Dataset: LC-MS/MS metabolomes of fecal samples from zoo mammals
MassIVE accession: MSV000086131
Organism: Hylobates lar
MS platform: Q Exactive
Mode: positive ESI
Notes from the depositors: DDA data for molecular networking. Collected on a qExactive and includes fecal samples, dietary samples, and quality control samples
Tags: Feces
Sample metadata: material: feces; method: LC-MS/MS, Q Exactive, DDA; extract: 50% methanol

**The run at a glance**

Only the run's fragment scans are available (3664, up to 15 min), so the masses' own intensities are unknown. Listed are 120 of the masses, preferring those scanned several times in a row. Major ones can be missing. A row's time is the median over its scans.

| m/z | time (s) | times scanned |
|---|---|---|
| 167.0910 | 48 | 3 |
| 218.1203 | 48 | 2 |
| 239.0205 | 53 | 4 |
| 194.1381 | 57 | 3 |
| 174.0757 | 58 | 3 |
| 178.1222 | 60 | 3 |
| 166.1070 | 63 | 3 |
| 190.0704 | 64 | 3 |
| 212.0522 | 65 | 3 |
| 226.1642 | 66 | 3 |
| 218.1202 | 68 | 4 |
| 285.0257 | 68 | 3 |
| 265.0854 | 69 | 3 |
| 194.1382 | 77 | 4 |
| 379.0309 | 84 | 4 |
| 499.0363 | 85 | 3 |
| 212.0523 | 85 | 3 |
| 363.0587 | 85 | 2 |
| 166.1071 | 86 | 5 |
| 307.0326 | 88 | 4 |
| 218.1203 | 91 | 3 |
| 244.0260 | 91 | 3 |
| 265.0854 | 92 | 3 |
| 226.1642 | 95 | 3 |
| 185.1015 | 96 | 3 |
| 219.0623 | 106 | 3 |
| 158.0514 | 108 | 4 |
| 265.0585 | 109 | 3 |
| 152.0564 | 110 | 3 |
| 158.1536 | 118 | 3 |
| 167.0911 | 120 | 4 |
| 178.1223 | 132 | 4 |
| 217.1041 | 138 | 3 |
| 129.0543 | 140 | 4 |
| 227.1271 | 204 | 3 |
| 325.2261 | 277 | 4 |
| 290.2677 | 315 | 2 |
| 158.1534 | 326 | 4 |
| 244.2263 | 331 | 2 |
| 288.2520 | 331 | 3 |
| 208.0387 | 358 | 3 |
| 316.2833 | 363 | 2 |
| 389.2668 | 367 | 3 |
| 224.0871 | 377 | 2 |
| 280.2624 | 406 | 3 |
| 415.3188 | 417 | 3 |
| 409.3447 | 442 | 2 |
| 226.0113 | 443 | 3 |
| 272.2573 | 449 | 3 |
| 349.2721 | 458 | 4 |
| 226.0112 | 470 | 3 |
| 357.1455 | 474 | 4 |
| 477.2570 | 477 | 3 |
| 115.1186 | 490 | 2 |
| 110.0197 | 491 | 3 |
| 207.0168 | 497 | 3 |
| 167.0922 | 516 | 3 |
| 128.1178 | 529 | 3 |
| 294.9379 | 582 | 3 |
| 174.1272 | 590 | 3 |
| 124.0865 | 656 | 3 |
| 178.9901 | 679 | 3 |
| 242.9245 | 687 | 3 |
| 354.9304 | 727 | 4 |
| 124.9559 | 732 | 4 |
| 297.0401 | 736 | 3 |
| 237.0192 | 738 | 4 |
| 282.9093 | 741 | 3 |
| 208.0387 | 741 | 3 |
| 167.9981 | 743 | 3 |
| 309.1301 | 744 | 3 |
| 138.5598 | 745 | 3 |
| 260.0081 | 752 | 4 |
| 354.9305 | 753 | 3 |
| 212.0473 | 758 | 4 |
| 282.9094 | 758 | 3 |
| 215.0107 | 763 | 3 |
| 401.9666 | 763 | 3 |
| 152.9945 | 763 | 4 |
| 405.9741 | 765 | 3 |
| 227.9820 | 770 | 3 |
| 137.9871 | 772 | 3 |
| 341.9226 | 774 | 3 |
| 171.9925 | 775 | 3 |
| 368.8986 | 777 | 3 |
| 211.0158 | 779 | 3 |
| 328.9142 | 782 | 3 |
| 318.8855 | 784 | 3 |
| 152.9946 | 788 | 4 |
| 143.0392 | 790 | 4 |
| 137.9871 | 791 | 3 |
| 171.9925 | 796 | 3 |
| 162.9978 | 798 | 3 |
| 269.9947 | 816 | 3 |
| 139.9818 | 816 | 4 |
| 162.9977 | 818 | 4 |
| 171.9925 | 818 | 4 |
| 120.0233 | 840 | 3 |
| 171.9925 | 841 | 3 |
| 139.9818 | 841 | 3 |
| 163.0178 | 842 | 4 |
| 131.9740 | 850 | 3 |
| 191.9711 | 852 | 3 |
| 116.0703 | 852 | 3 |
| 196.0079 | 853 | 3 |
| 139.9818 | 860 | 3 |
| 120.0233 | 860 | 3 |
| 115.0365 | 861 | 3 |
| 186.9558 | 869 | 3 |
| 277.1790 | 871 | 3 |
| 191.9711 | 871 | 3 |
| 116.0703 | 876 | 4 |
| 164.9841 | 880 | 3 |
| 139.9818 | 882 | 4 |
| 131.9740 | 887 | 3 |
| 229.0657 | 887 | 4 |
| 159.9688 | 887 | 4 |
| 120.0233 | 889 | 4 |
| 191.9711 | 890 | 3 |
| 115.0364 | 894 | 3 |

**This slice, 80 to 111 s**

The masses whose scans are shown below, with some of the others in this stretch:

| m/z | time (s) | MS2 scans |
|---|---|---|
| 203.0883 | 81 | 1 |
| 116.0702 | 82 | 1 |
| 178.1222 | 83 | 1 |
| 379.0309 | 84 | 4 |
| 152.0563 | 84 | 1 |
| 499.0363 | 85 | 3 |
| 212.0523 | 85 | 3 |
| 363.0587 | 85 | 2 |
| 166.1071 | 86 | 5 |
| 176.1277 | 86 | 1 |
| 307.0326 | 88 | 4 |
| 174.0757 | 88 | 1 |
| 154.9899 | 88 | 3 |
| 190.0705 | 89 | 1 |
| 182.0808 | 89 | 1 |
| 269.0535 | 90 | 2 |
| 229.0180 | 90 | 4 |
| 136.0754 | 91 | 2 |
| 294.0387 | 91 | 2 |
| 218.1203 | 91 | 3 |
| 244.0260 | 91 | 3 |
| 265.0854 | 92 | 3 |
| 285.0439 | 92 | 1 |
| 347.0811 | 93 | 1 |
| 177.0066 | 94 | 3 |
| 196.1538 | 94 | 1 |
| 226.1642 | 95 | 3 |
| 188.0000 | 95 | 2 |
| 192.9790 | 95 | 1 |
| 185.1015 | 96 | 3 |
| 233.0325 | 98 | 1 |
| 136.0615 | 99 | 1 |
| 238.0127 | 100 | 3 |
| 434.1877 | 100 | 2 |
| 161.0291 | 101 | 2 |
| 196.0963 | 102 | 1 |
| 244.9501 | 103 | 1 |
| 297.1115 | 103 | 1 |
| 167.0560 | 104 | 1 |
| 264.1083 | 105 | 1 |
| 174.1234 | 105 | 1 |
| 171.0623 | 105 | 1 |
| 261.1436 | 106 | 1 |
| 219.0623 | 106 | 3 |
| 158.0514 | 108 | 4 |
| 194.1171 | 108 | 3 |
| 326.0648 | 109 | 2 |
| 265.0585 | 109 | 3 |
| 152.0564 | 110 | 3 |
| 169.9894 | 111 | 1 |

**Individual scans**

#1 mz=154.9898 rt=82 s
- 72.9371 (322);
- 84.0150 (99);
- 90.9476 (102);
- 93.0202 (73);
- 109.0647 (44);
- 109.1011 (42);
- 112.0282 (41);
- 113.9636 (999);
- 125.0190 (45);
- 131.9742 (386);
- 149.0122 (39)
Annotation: Likely inorganic or metal-containing ion. Estimated probability 0.80.

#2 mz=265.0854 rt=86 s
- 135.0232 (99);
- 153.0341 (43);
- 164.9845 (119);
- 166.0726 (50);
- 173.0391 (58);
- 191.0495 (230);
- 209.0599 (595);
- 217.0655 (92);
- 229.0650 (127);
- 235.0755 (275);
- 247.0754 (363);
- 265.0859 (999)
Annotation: Probably not a sample metabolite as such: calcium adduct ion, CaC12H16N3Na+. This scan alone may not settle the call. Estimated probability 0.73.

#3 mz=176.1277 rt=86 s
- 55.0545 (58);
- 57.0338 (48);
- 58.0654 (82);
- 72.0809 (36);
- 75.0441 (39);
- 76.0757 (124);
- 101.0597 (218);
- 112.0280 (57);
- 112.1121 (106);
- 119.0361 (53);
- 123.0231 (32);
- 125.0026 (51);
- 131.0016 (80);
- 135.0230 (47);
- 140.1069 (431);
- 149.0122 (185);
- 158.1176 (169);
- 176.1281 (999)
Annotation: Likely formula C8H17NO3 ([M+H]+, ion C8H18NO3+). Estimated probability 0.98.
Peak assignments: m/z 55.0545 C4H7+; m/z 57.0338 C3H5O+; m/z 58.0654 C3H8N+; m/z 72.0809 C4H10N+; m/z 75.0441 C3H7O2+; m/z 76.0757 C3H10NO+; m/z 101.0597 C5H9O2+ loss of C3H9NO; m/z 112.1121 C7H14N+ loss of CH2O2 + H2O; m/z 140.1069 C8H14NO+ loss of 2 H2O; m/z 158.1176 C8H16NO2+ loss of H2O; m/z 176.1281 C8H18NO3+ precursor
Chance of each structure for C8H17NO3 [M+H]+: 5-(2-hydroxypropylamino)pentanoic acid, CC(O)CNCCCCC(=O)O: 28%; 5-(1-hydroxypropan-2-ylamino)pentanoic acid, CC(CO)NCCCCC(=O)O: 9%; something else: 63%

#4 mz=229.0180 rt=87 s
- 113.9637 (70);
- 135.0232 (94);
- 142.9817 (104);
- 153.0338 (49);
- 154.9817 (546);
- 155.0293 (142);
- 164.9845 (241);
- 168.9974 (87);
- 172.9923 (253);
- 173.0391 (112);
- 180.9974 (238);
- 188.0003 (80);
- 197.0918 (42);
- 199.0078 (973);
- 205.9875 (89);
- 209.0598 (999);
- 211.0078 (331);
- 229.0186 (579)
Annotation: Precursor loses H2O to 211.0078, CH2O to 199.0078. No confident formula. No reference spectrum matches.

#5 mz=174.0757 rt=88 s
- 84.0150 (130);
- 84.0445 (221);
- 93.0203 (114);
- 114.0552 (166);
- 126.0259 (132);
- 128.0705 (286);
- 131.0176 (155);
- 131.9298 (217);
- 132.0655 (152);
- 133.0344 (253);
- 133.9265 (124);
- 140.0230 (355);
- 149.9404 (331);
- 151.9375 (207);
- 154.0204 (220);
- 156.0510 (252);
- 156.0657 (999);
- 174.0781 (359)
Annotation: Best ion formula, uncertain: C7H12NO4+. This scan alone may not settle the call.

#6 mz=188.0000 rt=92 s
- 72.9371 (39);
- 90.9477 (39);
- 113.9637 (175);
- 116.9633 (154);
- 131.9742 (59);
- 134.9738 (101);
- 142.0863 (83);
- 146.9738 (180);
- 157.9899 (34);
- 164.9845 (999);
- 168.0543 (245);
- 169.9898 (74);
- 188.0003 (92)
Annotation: Likely inorganic or metal-containing ion. Estimated probability 0.80.

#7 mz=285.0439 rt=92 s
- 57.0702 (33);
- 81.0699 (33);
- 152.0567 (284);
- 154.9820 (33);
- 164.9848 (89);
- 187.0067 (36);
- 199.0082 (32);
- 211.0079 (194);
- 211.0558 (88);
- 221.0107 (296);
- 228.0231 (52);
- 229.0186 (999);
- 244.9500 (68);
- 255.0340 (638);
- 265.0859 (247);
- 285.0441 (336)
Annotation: Precursor loses CH2O to 255.0340. Candidate ion formulas, none certain: C8H13O11+ 0.43. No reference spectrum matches.

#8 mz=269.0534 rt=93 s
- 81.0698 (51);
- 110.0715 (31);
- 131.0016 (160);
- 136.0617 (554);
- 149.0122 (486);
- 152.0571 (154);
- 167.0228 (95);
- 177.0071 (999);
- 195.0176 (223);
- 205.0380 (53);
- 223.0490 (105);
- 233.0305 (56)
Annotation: Likely metal adduct ion. This scan alone may not settle the call. Estimated probability 0.75.

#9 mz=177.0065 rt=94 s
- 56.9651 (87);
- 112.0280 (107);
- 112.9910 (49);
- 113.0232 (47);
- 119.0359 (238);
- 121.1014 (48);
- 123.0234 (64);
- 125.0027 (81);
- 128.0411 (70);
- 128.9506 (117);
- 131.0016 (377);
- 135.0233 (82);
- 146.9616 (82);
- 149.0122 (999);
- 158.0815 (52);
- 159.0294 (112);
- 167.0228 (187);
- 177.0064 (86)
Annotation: Likely metal adduct ion. Estimated probability 0.84.

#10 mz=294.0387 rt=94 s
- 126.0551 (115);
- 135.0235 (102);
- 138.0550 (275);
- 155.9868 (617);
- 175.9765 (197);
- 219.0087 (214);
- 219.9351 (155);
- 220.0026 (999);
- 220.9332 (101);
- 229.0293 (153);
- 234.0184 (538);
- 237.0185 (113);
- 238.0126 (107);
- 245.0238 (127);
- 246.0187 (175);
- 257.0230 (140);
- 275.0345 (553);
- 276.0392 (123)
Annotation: Probably not a sample metabolite as such: iron adduct ion, FeC9H18O7+. This scan alone may not settle the call. Estimated probability 0.81.

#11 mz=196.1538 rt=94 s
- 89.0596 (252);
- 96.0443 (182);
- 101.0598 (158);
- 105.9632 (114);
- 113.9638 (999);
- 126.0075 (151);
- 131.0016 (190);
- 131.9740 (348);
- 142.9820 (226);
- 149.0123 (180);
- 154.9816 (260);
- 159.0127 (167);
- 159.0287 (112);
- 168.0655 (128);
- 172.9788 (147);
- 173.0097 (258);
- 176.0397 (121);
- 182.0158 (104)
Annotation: Best ion formula, uncertain: C8H22NO4+. The call may need more than this one scan. Some main peaks are unassigned, so the spectrum may be mixed.

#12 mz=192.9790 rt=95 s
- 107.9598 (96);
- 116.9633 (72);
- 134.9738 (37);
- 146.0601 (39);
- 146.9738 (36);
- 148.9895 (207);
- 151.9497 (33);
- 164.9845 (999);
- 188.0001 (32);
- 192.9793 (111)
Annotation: Likely inorganic or metal-containing ion. Estimated probability 0.80.

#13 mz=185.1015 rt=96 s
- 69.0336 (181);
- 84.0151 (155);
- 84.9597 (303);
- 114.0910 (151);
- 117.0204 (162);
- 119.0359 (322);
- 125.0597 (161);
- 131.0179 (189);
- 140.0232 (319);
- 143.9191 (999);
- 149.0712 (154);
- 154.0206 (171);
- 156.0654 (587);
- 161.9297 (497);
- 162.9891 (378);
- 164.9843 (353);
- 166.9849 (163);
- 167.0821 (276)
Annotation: Best ion formula, uncertain: C6H17O6+. This ion alone may not settle the call. Some main peaks are unassigned, so the spectrum may be mixed.

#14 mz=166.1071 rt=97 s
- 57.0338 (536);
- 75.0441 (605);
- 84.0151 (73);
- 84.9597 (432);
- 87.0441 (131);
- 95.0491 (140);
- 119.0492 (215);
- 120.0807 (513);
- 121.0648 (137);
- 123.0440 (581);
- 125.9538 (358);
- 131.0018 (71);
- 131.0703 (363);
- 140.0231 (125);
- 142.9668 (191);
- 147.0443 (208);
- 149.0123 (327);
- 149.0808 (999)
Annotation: Composition C6H16NO4+; not identified further.

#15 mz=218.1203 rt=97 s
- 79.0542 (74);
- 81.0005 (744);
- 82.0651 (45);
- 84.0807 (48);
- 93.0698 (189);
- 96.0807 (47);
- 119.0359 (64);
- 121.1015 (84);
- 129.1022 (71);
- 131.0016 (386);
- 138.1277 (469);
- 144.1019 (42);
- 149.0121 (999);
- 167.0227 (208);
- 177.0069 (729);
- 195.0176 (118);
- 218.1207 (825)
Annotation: Best ion formula, uncertain: C10H20NO2S+. Some main peaks are unassigned, so the spectrum may be mixed.

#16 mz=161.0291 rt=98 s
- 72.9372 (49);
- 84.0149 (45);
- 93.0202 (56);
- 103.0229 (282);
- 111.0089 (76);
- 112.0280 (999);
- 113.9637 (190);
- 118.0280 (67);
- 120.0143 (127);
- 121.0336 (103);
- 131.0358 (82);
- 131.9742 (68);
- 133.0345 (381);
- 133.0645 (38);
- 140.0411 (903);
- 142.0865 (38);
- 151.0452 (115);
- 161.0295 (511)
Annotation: Probably not a sample metabolite as such: magnesium adduct ion, MgC5H8NO2Na+. Estimated probability 0.67.

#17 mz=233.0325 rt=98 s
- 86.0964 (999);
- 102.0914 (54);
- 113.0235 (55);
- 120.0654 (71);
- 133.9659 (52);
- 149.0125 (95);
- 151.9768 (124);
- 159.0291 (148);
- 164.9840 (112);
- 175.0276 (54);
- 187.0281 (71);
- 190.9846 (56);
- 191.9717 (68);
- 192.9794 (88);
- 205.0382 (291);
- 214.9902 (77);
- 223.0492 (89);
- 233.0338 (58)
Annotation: Probably not a sample metabolite as such: iron adduct ion, FeC5H13N4O3+. Estimated probability 0.84.

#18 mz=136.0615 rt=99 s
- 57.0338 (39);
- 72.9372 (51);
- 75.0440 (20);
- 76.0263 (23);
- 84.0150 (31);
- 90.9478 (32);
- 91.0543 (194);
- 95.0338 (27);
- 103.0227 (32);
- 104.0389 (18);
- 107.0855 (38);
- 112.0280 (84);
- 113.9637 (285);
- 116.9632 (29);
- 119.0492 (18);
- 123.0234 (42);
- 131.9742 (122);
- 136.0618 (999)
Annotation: Best ion formula, uncertain: C5H6N5+.

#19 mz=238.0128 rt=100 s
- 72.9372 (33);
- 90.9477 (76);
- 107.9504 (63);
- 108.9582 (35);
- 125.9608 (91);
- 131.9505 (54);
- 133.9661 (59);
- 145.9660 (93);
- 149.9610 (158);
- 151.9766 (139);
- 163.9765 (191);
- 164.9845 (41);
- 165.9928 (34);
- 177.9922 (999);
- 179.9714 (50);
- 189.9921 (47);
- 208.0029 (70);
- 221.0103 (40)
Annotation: Likely inorganic or metal-containing ion. Estimated probability 0.80.

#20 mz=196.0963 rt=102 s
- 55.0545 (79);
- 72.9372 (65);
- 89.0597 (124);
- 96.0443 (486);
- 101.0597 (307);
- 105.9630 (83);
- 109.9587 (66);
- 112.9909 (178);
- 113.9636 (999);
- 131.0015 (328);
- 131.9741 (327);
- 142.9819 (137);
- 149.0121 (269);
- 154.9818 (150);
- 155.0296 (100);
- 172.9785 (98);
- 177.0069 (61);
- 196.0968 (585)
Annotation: Composition C10H14NO3+; not identified further. This scan alone may not settle the call. Some main peaks are unassigned, so the spectrum may be mixed.

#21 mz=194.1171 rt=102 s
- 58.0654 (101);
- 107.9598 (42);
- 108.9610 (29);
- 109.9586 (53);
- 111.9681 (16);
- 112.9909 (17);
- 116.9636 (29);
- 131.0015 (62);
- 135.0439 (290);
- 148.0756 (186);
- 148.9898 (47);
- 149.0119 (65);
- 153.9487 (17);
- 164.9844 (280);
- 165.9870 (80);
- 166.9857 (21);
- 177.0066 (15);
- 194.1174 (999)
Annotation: Best ion formula, uncertain: C11H16NO2+.

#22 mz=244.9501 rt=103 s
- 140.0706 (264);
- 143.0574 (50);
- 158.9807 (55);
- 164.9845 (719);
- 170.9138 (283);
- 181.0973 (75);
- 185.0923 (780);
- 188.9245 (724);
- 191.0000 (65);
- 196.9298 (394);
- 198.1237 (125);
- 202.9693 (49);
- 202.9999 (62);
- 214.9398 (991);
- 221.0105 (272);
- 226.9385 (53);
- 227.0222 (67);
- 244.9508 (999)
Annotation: Likely inorganic or metal-containing ion. Estimated probability 0.80.

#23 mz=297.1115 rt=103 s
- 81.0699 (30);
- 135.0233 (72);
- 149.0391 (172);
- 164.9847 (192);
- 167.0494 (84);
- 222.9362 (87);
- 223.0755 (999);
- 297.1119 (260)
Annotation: Candidate ion formulas, none certain: C18H17O4+ 0.53. Under C18H17O4+: assigned product ions: 223.0755 C15H11O2+, 167.0494 C12H7O+. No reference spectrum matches.

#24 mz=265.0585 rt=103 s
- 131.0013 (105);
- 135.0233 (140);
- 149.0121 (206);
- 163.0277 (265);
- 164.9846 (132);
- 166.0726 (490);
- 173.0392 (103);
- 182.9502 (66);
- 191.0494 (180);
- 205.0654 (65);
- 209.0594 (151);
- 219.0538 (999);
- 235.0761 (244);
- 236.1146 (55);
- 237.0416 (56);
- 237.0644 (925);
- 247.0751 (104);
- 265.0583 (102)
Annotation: Probably not a sample metabolite as such: calcium adduct ion, CaC8H17O7+. Estimated probability 0.57.

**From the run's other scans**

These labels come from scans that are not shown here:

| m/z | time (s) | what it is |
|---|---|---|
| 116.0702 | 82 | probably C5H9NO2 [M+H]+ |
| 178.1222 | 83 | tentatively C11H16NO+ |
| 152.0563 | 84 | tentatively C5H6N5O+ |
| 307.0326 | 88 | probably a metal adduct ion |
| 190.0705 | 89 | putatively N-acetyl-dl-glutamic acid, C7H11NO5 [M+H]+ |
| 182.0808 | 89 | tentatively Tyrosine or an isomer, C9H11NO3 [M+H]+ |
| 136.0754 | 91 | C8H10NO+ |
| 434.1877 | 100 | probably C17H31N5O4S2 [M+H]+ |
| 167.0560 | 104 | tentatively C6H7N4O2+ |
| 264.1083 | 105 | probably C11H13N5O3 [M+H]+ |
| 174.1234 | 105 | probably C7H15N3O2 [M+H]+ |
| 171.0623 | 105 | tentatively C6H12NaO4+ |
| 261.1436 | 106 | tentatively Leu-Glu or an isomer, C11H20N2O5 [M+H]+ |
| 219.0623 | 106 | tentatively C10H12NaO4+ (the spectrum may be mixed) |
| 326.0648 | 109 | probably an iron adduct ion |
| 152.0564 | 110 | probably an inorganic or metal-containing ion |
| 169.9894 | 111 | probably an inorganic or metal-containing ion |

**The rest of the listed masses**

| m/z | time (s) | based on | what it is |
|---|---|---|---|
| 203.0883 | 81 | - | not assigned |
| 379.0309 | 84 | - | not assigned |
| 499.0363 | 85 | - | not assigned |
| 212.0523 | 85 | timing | probably [M+Na]+ of the molecule that gives 190.0705 (putatively N-acetyl-dl-glutamic acid) |
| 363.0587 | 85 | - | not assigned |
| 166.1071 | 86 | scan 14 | probably C6H16NO4+ |
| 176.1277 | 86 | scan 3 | probably C8H17NO3 [M+H]+ |
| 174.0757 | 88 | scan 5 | tentatively C7H12NO4+ |
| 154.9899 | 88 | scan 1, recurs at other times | probably an inorganic or metal-containing ion (perhaps background, or a peak's tail) |
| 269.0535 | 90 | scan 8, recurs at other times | probably a metal adduct ion (perhaps background, or a peak's tail) |
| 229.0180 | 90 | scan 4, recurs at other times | not assigned (perhaps background, or a peak's tail) |
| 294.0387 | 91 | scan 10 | probably an iron adduct ion |
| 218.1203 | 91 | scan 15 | tentatively C10H20NO2S+ (the spectrum may be mixed) |
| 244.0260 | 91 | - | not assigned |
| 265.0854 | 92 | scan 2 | probably a calcium adduct ion |
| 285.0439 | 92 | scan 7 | not assigned |
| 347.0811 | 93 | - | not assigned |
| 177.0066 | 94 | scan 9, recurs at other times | probably a metal adduct ion (perhaps background, or a peak's tail) |
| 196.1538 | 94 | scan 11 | tentatively C8H22NO4+ (the spectrum may be mixed) |
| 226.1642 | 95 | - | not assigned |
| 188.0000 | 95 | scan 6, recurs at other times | probably an inorganic or metal-containing ion (perhaps background, or a peak's tail) |
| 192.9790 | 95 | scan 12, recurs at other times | probably an inorganic or metal-containing ion (perhaps background, or a peak's tail) |
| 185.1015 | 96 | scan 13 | tentatively C6H17O6+ (the spectrum may be mixed) |
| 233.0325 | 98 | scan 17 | probably an iron adduct ion |
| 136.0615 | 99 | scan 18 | tentatively C5H6N5+ |
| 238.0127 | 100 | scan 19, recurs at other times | probably an inorganic or metal-containing ion (perhaps background, or a peak's tail) |
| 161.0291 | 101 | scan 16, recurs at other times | probably a magnesium adduct ion (perhaps background, or a peak's tail) |
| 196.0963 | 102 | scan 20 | probably C10H14NO3+ (the spectrum may be mixed) |
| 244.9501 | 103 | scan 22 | probably an inorganic or metal-containing ion |
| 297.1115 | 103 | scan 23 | not assigned |
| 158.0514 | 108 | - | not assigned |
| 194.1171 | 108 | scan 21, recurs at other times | tentatively C11H16NO2+ (perhaps background, or a peak's tail) |
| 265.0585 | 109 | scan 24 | probably a calcium adduct ion |

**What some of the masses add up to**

- At 89 s, 2 masses probably come from one molecule, putatively N-acetyl-dl-glutamic acid (C7H11NO5): 190.0705 [M+H]+ and 212.0523 [M+Na]+.